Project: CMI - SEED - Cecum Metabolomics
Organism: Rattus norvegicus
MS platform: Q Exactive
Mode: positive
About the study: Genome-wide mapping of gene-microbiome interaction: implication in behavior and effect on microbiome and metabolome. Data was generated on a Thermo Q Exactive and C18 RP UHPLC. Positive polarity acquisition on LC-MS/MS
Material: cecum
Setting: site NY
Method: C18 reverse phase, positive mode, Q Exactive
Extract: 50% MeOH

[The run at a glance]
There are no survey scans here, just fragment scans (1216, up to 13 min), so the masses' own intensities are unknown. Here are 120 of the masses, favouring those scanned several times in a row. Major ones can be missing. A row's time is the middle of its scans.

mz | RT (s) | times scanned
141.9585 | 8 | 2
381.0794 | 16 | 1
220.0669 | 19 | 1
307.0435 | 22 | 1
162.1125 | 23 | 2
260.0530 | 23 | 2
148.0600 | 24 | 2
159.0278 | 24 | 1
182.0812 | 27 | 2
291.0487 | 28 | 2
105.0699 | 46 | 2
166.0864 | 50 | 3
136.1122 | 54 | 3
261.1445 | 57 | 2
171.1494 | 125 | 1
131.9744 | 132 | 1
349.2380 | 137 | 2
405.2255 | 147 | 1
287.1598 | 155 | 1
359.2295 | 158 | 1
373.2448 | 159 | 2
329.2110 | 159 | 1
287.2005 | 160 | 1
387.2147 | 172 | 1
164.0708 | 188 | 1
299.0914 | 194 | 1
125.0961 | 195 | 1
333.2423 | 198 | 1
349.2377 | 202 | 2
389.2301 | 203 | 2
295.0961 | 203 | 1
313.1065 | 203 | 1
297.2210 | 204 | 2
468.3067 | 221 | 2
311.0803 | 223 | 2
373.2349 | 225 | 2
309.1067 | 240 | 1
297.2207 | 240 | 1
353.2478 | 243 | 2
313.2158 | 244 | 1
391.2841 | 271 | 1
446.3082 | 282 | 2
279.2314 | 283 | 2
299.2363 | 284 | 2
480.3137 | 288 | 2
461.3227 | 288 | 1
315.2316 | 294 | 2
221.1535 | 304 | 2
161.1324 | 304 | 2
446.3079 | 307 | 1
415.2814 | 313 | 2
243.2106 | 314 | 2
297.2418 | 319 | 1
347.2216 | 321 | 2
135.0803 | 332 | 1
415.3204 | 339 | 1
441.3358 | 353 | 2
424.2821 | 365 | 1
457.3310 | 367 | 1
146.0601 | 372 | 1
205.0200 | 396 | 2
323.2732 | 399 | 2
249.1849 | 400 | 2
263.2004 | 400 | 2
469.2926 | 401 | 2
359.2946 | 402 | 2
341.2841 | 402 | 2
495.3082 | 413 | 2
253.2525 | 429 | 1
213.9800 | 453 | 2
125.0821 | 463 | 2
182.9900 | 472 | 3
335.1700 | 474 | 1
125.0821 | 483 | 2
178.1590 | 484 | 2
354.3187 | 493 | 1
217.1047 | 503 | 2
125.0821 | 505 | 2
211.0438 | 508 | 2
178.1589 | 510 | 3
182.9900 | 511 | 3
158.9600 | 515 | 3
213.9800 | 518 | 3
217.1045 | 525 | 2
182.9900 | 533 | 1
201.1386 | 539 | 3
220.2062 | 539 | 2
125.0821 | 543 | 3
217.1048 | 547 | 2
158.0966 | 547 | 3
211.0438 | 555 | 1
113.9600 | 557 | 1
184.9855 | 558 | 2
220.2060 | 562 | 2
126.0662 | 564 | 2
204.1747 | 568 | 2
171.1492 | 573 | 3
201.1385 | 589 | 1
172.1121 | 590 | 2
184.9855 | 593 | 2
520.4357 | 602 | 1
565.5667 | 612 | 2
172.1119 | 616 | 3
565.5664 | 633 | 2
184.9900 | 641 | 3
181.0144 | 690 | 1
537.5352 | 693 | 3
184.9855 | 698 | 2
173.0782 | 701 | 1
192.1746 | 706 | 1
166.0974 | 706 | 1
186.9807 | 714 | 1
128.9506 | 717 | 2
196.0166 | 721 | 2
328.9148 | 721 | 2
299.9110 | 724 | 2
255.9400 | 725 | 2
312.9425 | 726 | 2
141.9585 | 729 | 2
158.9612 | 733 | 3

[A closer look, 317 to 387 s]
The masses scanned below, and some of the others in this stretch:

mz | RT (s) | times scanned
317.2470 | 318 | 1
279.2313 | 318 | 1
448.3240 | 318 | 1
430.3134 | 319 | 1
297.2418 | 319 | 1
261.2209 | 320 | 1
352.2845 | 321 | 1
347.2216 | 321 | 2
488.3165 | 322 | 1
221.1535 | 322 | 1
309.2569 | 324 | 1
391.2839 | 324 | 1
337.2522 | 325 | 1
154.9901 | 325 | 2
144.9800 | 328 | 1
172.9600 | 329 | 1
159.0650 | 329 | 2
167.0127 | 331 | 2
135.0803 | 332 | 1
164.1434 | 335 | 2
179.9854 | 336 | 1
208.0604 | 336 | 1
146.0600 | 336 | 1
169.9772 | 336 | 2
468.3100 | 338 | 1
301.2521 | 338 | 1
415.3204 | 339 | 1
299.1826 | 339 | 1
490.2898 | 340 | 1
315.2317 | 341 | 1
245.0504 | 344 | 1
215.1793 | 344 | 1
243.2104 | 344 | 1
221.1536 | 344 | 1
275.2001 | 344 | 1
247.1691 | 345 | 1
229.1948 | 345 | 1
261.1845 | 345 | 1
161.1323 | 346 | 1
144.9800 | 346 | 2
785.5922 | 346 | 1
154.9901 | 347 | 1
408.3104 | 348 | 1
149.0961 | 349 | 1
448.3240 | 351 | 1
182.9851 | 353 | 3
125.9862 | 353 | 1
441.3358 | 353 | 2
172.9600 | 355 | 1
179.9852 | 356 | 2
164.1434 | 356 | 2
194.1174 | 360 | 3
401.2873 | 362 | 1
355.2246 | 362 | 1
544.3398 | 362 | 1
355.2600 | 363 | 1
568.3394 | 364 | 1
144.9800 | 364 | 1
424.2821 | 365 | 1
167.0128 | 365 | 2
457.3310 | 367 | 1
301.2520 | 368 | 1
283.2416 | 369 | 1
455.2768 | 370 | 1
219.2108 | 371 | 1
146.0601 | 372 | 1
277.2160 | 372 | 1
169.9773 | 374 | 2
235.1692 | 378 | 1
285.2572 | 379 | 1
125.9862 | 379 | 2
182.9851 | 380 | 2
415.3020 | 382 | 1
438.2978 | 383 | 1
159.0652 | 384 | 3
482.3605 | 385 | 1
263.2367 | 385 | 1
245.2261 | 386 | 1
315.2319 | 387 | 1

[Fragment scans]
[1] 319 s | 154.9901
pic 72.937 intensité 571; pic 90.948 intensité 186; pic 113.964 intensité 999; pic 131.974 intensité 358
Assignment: Reads as inorganic or metal-containing ion.

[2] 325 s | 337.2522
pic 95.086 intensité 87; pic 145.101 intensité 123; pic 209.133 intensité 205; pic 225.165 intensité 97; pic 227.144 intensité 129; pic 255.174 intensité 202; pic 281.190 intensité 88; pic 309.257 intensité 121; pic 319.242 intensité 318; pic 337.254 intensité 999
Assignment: Tentative composition C24H33O+. A better scan would help confirm this.
Peak assignments: 337.254 = C24H33O+ precursor; 319.242 = C24H31+ loss of H2O; 309.257 = C23H33+ loss of CO; 281.190 = C20H25O+ loss of C4H8; 255.174 = C18H23O+ loss of C6H10; 227.144 = C16H19O+; 225.165 = C17H21+; 209.133 = C16H17+; 145.101 = C11H13+; 95.086 = C7H11+

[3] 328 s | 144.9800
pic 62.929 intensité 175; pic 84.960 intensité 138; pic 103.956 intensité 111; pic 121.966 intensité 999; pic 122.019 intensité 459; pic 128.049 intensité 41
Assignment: Reads as inorganic or metal-containing ion.

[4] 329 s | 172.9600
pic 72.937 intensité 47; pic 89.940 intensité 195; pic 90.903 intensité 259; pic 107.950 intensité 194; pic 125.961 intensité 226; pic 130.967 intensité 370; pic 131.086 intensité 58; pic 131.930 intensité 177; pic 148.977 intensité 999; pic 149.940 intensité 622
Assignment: Reads as inorganic or metal-containing ion.

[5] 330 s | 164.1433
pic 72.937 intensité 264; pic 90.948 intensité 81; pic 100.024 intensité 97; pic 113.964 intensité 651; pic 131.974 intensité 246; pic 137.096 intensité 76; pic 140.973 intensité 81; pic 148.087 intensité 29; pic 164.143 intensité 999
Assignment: Reads as inorganic or metal-containing ion. A better scan would help confirm this.

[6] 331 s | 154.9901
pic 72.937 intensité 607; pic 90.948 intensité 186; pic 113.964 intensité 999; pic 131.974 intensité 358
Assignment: Reads as inorganic or metal-containing ion.

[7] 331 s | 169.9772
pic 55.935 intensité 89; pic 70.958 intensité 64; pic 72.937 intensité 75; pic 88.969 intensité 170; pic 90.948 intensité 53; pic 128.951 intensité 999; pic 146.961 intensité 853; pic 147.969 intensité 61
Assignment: Reads as inorganic or metal-containing ion.

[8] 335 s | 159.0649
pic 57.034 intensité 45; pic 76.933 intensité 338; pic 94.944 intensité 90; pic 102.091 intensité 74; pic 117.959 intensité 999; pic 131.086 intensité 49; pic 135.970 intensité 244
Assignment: Reads as inorganic or metal-containing ion.

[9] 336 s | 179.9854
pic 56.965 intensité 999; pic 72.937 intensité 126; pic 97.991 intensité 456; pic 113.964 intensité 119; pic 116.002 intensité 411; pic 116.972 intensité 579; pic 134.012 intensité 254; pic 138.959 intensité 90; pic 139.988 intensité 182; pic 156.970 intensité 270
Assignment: Reads as inorganic or metal-containing ion.

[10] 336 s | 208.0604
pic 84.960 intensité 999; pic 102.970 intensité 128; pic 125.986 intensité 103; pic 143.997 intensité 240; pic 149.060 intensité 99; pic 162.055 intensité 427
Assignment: Ion C10H10NO4+, likely [M+H]+ of C10H9NO4; structure open. Some main peaks are unassigned, so the spectrum may be mixed.

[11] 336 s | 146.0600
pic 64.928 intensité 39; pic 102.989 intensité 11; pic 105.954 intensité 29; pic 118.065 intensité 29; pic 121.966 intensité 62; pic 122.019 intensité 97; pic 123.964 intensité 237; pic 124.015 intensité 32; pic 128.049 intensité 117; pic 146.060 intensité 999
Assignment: Ion formula C9H8NO+; adduct and structure open.

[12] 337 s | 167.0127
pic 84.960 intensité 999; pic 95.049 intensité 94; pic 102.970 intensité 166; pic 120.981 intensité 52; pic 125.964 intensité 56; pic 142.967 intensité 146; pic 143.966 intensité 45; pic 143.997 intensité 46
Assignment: Reads as inorganic or metal-containing ion.

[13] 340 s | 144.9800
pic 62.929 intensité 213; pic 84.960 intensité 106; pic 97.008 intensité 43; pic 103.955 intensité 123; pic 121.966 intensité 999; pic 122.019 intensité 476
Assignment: Reads as inorganic or metal-containing ion.

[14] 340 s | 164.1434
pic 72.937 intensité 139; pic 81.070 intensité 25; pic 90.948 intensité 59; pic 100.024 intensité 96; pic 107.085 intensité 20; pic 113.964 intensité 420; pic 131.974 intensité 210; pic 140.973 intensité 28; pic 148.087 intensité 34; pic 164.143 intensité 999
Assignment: Reads as inorganic or metal-containing ion.

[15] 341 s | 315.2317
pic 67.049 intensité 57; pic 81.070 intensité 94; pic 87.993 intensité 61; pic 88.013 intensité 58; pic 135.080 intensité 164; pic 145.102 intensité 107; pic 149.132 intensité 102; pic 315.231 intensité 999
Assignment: Ion C21H31O2+, likely [M+H]+ of C21H30O2; structure open.
Structure candidates for C21H30O2 [M+H]+, most likely first: 17beta-Hydroxy-7alpha,17-dimethylandrosta-1,4-dien-3-one, CC1CC2=CC(=O)C=CC2(C)C2CCC3(C)C(CCC3(C)O)C12 (42%); CCOc1ccc2c(c1)CCC1C2CCC2(C)C1CCC2(C)O (6%); CC1=C2CCC3C(CCC4(C)C3CCC4(C)O)C2(C)C=CC1=O (in silico) (3%); not listed (49%)
Peak assignments: 315.231 = C21H31O2+ precursor; 149.132 = C11H17+; 145.102 = C11H13+; 135.080 = C9H11O+; 81.070 = C6H9+

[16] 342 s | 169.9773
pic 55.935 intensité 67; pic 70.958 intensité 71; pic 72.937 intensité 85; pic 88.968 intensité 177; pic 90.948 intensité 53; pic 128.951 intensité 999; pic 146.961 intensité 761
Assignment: Reads as inorganic or metal-containing ion.

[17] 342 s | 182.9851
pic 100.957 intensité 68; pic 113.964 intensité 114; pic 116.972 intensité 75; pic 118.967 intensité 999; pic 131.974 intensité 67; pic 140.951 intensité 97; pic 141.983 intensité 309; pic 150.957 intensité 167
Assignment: Reads as inorganic or metal-containing ion.

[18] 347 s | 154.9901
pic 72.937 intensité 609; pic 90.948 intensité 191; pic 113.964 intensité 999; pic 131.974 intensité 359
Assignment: Reads as inorganic or metal-containing ion.

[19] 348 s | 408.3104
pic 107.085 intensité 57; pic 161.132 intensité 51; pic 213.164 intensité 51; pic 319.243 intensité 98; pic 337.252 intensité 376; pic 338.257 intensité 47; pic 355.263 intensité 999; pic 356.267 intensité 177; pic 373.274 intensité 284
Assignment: Ion C24H42NO4+, likely [M+NH4]+ of C24H38O4; structure open. Class: Steroids and steroid derivatives.
Structure candidates for C24H38O4 [M+NH4]+, most likely first: 12alpha-hydroxy-3-oxo-5beta-cholan-24-oate, CC(CCC(=O)O)C1CCC2C3CCC4CC(=O)CCC4(C)C3CC(O)C12C (28%); 7alpha-hydroxy-3-oxo-5beta-cholan-24-oate, CC(CCC(=O)O)C1CCC2C3C(O)CC4CC(=O)CCC4(C)C3CCC12C (21%); CC(CCC(=O)O)C1CCC2C3CC(=O)C4CC(O)CCC4(C)C3CCC12C (3%); not listed (48%)
Peak assignments: 373.274 = C24H37O3+ loss of H2O + NH3; 355.263 = C24H35O2+ loss of 2 H2O + NH3; 337.252 = C24H33O+; 319.243 = C24H31+; 213.164 = C16H21+; 161.132 = C12H17+; 107.085 = C8H11+

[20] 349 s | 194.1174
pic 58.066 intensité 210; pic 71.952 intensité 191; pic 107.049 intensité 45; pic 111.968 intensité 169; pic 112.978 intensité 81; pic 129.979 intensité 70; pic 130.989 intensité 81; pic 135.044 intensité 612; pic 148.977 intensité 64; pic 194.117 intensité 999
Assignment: Ion C11H16NO2+, likely [M]+ of C11H16NO2; structure open.
Structure candidates for C11H16NO2 [M]+, most likely first: (4-carboxyphenyl)methyl-trimethylazanium, C[N+](C)(C)Cc1ccc(C(=O)O)cc1 (48%); (3-carboxyphenyl)methyl-trimethylazanium, C[N+](C)(C)Cc1cccc(C(=O)O)c1 (3%); not listed (49%)
Peak assignments: 194.117 = C11H16NO2+ precursor; 135.044 = C8H7O2+ loss of C3H9N; 107.049 = C7H7O+ loss of C4H9NO; 58.066 = C3H8N+

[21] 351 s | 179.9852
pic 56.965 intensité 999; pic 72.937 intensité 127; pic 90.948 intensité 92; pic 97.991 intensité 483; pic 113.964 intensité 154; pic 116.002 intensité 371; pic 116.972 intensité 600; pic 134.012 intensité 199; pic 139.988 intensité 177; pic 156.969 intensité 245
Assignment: Reads as inorganic or metal-containing ion.

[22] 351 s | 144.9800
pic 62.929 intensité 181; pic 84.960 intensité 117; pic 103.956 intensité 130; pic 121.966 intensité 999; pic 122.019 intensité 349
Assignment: Reads as inorganic or metal-containing ion.

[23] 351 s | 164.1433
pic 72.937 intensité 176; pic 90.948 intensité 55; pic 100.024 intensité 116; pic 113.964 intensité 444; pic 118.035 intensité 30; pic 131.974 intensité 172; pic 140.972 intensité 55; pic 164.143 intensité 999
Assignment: Reads as inorganic or metal-containing ion. A better scan would help confirm this.

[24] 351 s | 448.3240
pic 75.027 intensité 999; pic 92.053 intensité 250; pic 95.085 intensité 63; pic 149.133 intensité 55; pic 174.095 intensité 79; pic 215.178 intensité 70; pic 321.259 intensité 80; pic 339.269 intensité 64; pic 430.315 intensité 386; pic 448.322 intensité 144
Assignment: Tentative composition C27H46NO2S+.
Structure candidates for C27H47NO3S [M+H-H2O]+, most likely first: CSCCNC(=O)CCC(C)C1CCC2C3C(O)CC4CC(O)CCC4(C)C3CCC12C (41%); CSCCNC(=O)CCC(C)C1CCC2C3CCC4CC(O)CCC4(C)C3CC(O)C12C (5%); not listed (54%)
Peak assignments: 448.322 = C27H46NO2S+ precursor; 430.315 = C27H44NOS+ loss of H2O; 339.269 = C24H35O+; 174.095 = C8H16NOS+; 149.133 = C11H17+; 95.085 = C7H11+; 92.053 = C3H10NS+; 75.027 = C3H7S+

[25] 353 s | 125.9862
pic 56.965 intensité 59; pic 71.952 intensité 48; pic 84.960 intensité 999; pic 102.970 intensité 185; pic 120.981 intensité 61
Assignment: Likely calcium adduct ion: CaC3H4NO2+.

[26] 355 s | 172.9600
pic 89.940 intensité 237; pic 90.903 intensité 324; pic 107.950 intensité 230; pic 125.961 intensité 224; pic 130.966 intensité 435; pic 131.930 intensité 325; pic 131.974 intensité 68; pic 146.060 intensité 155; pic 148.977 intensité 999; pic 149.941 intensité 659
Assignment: Reads as inorganic or metal-containing ion.

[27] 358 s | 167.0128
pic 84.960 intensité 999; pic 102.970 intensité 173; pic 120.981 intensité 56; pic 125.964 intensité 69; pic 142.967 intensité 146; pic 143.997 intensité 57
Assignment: Reads as inorganic or metal-containing ion.

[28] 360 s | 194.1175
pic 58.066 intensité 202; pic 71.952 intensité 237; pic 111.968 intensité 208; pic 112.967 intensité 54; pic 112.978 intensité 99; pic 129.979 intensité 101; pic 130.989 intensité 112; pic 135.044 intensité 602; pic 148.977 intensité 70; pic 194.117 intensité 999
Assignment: Ion C11H16NO2+, likely [M]+ of C11H16NO2; structure open.

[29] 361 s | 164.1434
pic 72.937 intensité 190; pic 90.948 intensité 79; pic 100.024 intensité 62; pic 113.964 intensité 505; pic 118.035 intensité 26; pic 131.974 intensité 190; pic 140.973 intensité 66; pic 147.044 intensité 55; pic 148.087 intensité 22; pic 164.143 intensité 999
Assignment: Reads as inorganic or metal-containing ion.

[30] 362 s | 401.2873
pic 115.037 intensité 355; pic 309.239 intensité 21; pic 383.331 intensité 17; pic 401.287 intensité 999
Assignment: Ion C20H42NaO6+, likely [M+Na]+ of C20H42O6; structure open.
Peak assignments: 401.287 = C20H42NaO6+ precursor; 309.239 = C17H34NaO3+ loss of C3H8O3; 115.037 = C3H8NaO3+

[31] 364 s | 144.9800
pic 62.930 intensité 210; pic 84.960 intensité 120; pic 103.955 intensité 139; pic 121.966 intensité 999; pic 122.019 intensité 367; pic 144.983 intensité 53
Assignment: Reads as inorganic or metal-containing ion.

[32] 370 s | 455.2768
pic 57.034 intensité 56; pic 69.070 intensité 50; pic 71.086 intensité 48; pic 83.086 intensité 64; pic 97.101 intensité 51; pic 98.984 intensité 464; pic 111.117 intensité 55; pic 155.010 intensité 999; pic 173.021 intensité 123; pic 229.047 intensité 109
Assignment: Tentatively the lipid LPG O-15:1 (C21H43O8P, [M+H]+).
Peak assignments: 229.047 = C6H14O7P+; 173.021 = C3H10O6P+; 155.010 = C3H8O5P+; 111.117 = C8H15+; 98.984 = H4O4P+; 97.101 = C7H13+; 83.086 = C6H11+; 71.086 = C5H11+; 69.070 = C5H9+; 57.034 = C3H5O+

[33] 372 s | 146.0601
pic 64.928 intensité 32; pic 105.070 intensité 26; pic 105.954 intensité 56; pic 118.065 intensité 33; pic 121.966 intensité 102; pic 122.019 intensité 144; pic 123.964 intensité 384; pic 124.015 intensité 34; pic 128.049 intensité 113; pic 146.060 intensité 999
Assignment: Ion formula C9H8NO+; adduct and structure open.

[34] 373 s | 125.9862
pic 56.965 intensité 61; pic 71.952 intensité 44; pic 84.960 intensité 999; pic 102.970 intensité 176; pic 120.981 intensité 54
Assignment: Likely calcium adduct ion: CaC3H4NO2+.

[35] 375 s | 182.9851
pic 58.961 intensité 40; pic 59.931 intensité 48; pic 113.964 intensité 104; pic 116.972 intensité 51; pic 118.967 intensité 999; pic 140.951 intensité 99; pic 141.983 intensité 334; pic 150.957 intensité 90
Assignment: Reads as inorganic or metal-containing ion.

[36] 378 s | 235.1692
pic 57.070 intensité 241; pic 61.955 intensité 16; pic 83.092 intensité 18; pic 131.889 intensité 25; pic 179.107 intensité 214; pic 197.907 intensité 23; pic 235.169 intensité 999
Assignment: [M+H]+ of C15H22O2; best candidate, uncertain: 3,5-Ditert-butyl-4-hydroxybenzaldehyde, CC(C)(C)c1cc(C=O)cc(C(C)(C)C)c1O.
Structure candidates for C15H22O2 [M+H]+, most likely first: 3,5-Ditert-butyl-4-hydroxybenzaldehyde, CC(C)(C)c1cc(C=O)cc(C(C)(C)C)c1O (51%); 3,5-Di-tert-butylsalicylaldehyde, CC(C)(C)c1cc(C=O)c(O)c(C(C)(C)C)c1 (8%); 2-methylpropyl 4-tert-butylbenzoate, CC(C)COC(=O)c1ccc(C(C)(C)C)cc1 (3%); not listed (38%)
Peak assignments: 235.169 = C15H23O2+ precursor; 179.107 = C11H15O2+ loss of C4H8; 57.070 = C4H9+

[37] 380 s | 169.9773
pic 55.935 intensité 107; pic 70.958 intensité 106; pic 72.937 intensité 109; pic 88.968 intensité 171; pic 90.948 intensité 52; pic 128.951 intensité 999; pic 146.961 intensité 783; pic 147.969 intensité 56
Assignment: Reads as inorganic or metal-containing ion.

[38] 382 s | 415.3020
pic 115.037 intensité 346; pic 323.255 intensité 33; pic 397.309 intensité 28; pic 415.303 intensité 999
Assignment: Tentative composition C21H44NaO6+. A better scan would help confirm this.
Peak assignments: 415.303 = C21H44NaO6+ precursor; 323.255 = C18H36NaO3+ loss of C3H8O3; 115.037 = C3H8NaO3+

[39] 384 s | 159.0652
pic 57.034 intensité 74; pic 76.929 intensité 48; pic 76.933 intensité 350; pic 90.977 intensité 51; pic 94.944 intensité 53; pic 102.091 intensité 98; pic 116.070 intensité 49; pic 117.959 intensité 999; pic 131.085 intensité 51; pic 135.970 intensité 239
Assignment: Reads as inorganic or metal-containing ion.

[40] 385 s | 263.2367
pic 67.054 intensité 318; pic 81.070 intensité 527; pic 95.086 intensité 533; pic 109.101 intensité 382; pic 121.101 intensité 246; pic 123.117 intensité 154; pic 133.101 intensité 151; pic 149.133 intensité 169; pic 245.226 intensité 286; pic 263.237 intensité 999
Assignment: Ion formula C18H31O+; adduct and structure open. Class: Fatty Acyls.
Peak assignments: 263.237 = C18H31O+ precursor; 245.226 = C18H29+ loss of H2O; 149.133 = C11H17+; 133.101 = C10H13+; 123.117 = C9H15+; 121.101 = C9H13+; 109.101 = C8H13+; 95.086 = C7H11+; 81.070 = C6H9+; 67.054 = C5H7+

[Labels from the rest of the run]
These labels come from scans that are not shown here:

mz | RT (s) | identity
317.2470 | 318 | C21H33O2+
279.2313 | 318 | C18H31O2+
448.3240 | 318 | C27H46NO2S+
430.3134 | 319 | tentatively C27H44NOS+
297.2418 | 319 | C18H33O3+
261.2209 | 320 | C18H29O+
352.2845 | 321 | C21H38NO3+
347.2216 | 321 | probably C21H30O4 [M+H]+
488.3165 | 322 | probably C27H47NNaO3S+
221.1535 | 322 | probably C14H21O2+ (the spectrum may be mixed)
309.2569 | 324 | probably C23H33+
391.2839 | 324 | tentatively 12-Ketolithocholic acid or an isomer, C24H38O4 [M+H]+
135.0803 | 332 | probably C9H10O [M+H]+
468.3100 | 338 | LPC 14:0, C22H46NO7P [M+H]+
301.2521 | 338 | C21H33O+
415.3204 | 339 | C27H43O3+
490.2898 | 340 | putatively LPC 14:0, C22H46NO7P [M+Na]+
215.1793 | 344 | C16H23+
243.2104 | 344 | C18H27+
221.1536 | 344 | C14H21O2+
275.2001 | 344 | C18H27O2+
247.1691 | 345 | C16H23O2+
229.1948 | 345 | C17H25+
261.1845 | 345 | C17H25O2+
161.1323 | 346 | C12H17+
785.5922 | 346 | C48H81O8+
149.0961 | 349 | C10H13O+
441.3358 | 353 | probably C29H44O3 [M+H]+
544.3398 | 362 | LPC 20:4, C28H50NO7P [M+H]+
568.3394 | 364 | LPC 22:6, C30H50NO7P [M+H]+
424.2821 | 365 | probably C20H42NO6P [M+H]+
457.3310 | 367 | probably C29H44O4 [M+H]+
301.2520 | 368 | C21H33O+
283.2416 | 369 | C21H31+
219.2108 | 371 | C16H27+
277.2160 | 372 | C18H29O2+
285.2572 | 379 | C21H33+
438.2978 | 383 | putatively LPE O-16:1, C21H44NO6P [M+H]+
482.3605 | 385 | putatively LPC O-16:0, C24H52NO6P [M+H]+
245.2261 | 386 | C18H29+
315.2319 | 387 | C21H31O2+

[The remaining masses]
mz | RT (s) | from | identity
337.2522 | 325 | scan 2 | tentatively C24H33O+
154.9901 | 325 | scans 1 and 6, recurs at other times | probably an inorganic or metal-containing ion (perhaps background, or a peak's tail)
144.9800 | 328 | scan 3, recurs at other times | probably an inorganic or metal-containing ion (perhaps background, or a peak's tail)
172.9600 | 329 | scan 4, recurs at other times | probably an inorganic or metal-containing ion (perhaps background, or a peak's tail)
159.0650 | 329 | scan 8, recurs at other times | probably an inorganic or metal-containing ion (perhaps background, or a peak's tail)
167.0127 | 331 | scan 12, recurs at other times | probably an inorganic or metal-containing ion (perhaps background, or a peak's tail)
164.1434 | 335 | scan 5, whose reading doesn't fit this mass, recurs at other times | not assigned (perhaps background, or a peak's tail)
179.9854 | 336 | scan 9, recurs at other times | probably an inorganic or metal-containing ion (perhaps background, or a peak's tail)
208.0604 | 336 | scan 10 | probably C10H9NO4 [M+H]+ (the spectrum may be mixed)
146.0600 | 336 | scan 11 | probably C9H8NO+
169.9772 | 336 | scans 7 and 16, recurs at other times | probably an inorganic or metal-containing ion (perhaps background, or a peak's tail)
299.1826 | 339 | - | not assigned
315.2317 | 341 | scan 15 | probably C21H30O2 [M+H]+
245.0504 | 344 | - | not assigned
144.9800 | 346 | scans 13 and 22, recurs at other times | probably an inorganic or metal-containing ion (perhaps background, or a peak's tail)
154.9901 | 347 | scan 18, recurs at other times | probably an inorganic or metal-containing ion (perhaps background, or a peak's tail)
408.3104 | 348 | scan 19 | probably C24H38O4 [M+NH4]+
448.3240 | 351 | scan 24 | tentatively C27H46NO2S+
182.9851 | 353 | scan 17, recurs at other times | probably an inorganic or metal-containing ion (perhaps background, or a peak's tail)
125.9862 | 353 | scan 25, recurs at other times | probably a calcium adduct ion (perhaps background, or a peak's tail)
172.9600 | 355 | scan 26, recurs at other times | probably an inorganic or metal-containing ion (perhaps background, or a peak's tail)
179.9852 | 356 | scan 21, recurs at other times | probably an inorganic or metal-containing ion (perhaps background, or a peak's tail)
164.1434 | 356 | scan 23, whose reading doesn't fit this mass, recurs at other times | not assigned (perhaps background, or a peak's tail)
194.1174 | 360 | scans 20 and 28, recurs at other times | probably C11H16NO2 [M]+ (perhaps background, or a peak's tail)
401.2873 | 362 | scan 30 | probably C20H42O6 [M+Na]+
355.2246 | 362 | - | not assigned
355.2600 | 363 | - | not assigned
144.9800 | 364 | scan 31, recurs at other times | probably an inorganic or metal-containing ion (perhaps background, or a peak's tail)
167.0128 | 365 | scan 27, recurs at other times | probably an inorganic or metal-containing ion (perhaps background, or a peak's tail)
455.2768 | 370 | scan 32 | tentatively LPG O-15:1, C21H43O8P [M+H]+
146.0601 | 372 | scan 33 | probably C9H8NO+
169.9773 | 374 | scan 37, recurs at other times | probably an inorganic or metal-containing ion (perhaps background, or a peak's tail)
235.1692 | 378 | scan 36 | tentatively 3,5-Ditert-butyl-4-hydroxybenzaldehyde, C15H22O2 [M+H]+, usually a lab contaminant
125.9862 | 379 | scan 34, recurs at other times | probably a calcium adduct ion (perhaps background, or a peak's tail)
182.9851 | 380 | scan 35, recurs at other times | probably an inorganic or metal-containing ion (perhaps background, or a peak's tail)
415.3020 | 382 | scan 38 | tentatively C21H44NaO6+
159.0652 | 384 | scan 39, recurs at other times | probably an inorganic or metal-containing ion (perhaps background, or a peak's tail)
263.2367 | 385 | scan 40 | C18H31O+